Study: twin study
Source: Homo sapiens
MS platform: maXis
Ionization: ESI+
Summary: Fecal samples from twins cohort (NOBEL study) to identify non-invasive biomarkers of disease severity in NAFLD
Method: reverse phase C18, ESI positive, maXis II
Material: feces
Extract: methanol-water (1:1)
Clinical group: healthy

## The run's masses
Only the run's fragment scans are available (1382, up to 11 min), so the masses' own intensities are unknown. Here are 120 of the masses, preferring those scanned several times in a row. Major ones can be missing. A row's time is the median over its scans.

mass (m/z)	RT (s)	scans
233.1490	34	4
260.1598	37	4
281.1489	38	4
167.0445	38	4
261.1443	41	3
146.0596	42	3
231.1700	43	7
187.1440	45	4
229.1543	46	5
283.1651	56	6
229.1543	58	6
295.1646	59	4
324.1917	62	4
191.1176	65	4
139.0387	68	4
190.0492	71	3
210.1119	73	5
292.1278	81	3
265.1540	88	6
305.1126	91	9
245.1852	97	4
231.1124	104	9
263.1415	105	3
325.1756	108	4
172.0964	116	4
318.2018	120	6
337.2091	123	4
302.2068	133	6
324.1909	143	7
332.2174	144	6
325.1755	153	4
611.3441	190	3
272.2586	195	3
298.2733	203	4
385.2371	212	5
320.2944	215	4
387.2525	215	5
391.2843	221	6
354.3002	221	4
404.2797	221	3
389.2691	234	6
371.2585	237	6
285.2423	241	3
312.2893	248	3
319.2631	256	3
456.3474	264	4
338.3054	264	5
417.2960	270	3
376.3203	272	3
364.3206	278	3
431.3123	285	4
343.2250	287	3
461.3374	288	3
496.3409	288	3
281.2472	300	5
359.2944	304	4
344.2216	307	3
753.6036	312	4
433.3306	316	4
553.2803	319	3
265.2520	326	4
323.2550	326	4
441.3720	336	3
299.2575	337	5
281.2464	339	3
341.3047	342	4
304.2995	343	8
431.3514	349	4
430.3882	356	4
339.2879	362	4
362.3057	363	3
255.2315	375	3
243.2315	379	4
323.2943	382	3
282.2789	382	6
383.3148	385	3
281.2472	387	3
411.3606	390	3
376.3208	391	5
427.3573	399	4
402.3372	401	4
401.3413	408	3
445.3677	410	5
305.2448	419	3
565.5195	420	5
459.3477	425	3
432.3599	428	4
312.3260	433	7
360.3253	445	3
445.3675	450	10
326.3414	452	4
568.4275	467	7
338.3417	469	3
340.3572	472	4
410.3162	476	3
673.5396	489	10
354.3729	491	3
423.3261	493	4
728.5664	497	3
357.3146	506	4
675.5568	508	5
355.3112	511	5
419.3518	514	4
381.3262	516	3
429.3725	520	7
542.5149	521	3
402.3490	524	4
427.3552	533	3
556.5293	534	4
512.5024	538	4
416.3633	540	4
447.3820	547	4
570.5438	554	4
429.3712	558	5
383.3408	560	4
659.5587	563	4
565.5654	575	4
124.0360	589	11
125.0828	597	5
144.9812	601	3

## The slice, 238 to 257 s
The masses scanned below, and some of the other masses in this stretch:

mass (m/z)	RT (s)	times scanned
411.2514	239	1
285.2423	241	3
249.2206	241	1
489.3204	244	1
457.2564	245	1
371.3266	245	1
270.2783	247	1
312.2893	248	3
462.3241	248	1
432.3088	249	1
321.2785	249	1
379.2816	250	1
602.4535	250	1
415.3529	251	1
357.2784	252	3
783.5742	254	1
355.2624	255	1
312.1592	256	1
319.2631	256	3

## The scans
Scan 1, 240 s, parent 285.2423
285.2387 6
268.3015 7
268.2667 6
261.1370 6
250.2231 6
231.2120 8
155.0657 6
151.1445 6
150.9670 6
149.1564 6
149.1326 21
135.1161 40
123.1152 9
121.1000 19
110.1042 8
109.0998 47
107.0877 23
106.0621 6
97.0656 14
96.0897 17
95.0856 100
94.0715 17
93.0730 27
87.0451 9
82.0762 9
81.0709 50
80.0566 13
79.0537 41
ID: Peaks explained: 95.0856 C7H11+, 81.0709 C6H9+. Composition C17H33O3+; not identified further.

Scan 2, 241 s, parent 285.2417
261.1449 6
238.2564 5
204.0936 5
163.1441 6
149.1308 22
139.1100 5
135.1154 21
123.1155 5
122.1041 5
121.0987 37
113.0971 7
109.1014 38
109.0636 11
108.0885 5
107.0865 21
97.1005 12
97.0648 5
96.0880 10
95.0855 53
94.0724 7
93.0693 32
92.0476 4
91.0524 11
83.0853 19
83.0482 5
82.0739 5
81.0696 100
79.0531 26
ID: Fragments: 109.1014 C8H13+, 95.0855 C7H11+, 81.0696 C6H9+. Composition C17H33O3+; not identified further.

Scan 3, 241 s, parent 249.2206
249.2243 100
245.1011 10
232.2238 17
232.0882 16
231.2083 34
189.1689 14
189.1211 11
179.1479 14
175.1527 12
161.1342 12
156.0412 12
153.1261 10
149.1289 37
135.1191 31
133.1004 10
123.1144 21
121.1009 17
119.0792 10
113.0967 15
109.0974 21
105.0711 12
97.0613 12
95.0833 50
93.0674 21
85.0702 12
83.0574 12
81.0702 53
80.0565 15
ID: Low-mass fragments fit 133.1004 C10H13+, 121.1009 C9H13+, 113.0967 C7H13O+, 81.0702 C6H9+.

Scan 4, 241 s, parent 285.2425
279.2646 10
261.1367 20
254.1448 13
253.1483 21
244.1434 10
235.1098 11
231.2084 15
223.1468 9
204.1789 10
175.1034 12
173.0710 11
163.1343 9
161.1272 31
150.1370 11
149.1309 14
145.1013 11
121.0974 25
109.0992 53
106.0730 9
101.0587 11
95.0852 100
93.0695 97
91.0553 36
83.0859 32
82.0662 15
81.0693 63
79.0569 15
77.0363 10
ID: Fragment formulas: 95.0852 C7H11+, 93.0695 C7H9+, 81.0693 C6H9+. Composition C17H33O3+; not identified further.

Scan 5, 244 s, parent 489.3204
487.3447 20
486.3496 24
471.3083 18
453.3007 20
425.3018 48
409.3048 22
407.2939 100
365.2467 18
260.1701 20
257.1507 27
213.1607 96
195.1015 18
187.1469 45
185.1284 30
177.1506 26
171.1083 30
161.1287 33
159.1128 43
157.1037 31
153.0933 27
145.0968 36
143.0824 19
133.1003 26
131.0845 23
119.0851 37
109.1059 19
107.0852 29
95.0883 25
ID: Losses from the precursor: H2O to 471.3083, 2 H2O to 453.3007. Peaks explained: 425.3018 C28H41O3+, 407.2939 C28H39O2+, 187.1469 C14H19+, 119.0851 C9H11+. Composition C29H45O6+; not identified further. Some main peaks are unassigned, so the spectrum may be mixed.

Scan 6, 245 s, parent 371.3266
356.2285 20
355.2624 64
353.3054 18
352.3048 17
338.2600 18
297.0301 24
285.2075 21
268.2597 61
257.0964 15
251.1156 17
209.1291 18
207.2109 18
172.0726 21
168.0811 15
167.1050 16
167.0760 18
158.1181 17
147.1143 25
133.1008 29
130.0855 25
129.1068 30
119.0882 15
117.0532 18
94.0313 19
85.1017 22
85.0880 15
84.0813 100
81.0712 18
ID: Low-mass fragments fit 158.1181 C8H16NO2+, 133.1008 C10H13+, 85.1017 C6H13+, 84.0813 C5H10N+. Often a marker: 84.0813 (lysine or pipecolate immonium); isomers are possible.

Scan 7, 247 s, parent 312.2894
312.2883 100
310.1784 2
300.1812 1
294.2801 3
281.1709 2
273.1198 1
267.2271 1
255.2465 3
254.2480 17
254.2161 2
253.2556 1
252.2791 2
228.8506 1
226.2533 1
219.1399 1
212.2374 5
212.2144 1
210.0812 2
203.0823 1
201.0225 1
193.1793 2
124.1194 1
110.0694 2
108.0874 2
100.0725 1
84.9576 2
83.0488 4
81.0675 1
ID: Losses from the precursor: H2O to 294.2801. Fragments: 254.2480 C16H32NO+, 212.2374 C14H30N+. Ion C19H38NO2+, likely [M+H]+ of C19H37NO2; structure open.

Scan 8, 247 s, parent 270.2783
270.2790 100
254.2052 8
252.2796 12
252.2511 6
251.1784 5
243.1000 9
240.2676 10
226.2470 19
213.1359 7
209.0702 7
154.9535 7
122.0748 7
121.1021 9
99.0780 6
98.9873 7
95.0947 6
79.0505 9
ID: Losses from the precursor: CH2O to 240.2676. Ion formula probably C17H36NO+. Another ion of the same compound would help confirm this.

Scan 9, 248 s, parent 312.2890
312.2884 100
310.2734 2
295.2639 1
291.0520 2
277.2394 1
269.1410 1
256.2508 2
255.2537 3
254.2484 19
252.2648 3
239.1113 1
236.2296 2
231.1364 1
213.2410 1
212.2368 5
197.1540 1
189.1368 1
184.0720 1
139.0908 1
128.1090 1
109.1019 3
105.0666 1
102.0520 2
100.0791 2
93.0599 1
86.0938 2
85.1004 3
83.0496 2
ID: Assigned ions: 295.2639 C19H35O2+, 254.2484 C16H32NO+, 212.2368 C14H30N+, 109.1019 C8H13+, 85.1004 C6H13+, 83.0496 C5H7O+. Composition C19H38NO2+; not identified further.

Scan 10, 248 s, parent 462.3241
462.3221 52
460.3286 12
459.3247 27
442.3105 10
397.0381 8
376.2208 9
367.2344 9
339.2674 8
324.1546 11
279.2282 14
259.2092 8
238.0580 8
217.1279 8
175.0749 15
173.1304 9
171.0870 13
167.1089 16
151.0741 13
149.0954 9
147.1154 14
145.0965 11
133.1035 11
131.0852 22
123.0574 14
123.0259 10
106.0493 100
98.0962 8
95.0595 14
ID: Low-mass fragments fit 145.0965 C6H13N2O2+, 131.0852 C10H11+, 106.0493 C3H8NO3+, 98.0962 C6H12N+.

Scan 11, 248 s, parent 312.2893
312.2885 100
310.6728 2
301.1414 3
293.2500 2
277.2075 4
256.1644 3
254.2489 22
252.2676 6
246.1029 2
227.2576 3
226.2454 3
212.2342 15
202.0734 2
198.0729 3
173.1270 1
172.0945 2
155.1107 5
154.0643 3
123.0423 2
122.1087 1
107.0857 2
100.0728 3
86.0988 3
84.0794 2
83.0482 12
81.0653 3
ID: Losses from the precursor: C2H4O2 to 252.2676. Assigned ions: 254.2489 C16H32NO+, 252.2676 C17H34N+, 83.0482 C5H7O+. Ion C19H38NO2+, likely [M+H]+ of C19H37NO2; structure open.

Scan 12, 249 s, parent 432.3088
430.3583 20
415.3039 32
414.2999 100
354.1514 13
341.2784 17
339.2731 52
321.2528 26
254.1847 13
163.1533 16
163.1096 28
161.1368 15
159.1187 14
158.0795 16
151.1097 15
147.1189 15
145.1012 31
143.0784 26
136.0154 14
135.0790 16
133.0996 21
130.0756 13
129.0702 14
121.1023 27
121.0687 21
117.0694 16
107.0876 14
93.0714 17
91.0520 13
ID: Losses from the precursor: H2O to 414.2999. Composition C26H42NO4+; not identified further. This scan alone may not settle the call. Some main peaks are unassigned, so the spectrum may be mixed.

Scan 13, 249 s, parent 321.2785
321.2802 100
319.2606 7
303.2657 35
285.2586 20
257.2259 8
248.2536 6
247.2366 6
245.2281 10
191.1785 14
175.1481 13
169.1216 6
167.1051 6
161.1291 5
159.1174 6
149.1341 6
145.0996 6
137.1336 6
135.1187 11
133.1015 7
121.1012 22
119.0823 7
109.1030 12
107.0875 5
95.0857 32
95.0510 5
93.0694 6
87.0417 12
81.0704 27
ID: Losses from the precursor: 2 H2O to 285.2586. Fragments: 303.2657 C21H35O+, 95.0857 C7H11+. Probably FA 21:3, C21H36O2, as [M+H]+.

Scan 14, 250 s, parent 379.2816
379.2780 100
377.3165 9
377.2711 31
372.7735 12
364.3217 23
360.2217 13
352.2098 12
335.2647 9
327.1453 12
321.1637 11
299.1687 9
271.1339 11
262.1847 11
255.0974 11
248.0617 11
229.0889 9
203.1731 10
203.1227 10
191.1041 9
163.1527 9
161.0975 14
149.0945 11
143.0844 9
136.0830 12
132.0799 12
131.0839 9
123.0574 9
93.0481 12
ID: Low-mass fragments fit 132.0799 C9H10N+.

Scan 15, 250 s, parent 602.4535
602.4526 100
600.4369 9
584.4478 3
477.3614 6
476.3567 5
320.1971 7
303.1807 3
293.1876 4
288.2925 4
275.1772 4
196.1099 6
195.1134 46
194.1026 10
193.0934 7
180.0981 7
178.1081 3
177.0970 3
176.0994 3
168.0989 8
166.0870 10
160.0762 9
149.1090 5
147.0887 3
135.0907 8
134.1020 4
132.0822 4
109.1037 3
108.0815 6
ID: Low-mass fragments fit 166.0870 C9H12NO2+, 108.0815 C7H10N+.

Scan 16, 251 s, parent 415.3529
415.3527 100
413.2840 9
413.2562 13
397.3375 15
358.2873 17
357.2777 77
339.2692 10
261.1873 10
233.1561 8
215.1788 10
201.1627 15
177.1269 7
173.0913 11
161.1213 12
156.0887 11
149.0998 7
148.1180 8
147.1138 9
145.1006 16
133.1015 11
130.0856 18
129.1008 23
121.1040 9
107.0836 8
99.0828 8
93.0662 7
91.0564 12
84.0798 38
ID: Composition C23H47N2O4+; not identified further. This scan alone may not settle the call.

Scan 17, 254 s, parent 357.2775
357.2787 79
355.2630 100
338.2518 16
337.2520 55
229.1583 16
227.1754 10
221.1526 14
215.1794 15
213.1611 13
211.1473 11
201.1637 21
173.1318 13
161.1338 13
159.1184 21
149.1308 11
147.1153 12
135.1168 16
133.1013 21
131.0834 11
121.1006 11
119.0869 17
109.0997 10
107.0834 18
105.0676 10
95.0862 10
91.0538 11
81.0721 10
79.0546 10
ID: Fragment formulas: 229.1583 C16H21O+, 201.1637 C15H21+, 135.1168 C10H15+, 133.1013 C10H13+. Composition C24H37O2+; not identified further. May be an in-source fragment.

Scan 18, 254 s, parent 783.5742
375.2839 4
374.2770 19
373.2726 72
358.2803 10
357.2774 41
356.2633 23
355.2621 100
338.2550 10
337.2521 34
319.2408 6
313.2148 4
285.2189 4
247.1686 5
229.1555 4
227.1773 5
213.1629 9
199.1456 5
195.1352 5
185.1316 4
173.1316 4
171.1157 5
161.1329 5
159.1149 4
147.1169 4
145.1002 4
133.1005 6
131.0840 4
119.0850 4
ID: Peaks explained: 373.2726 C24H37O3+, 357.2774 C24H37O2+, 355.2621 C24H35O2+, 337.2521 C24H33O+, 213.1629 C16H21+, 133.1005 C10H13+. Ion formula probably C48H79O8+.

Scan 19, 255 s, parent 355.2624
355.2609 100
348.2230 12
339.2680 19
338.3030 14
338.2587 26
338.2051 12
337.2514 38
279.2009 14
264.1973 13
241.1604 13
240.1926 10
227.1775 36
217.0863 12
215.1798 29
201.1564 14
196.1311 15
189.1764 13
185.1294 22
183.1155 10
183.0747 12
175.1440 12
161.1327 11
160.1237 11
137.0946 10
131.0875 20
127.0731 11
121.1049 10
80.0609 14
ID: Losses from the precursor: H2O to 337.2514. Ion formula probably C24H35O2+. May be an in-source fragment.

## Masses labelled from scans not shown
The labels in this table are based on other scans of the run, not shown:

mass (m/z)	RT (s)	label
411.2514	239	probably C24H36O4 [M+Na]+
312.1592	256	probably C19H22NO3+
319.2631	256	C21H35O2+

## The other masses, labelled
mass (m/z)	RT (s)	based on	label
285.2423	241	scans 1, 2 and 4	C17H33O3+
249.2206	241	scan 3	unknown
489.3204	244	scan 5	probably C29H45O6+ (the spectrum may be mixed)
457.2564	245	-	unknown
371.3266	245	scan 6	unknown
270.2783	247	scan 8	tentatively C17H36NO+
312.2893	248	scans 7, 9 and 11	probably C19H37NO2 [M+H]+
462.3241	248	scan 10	unknown
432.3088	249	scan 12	probably C26H42NO4+ (the spectrum may be mixed)
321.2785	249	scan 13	likely FA 21:3, C21H36O2 [M+H]+
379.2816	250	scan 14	unknown
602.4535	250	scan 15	unknown
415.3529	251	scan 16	probably C23H47N2O4+
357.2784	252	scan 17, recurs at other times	probably C24H37O2+ (perhaps background, or a peak's tail)
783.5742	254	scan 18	tentatively C48H79O8+
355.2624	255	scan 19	tentatively C24H35O2+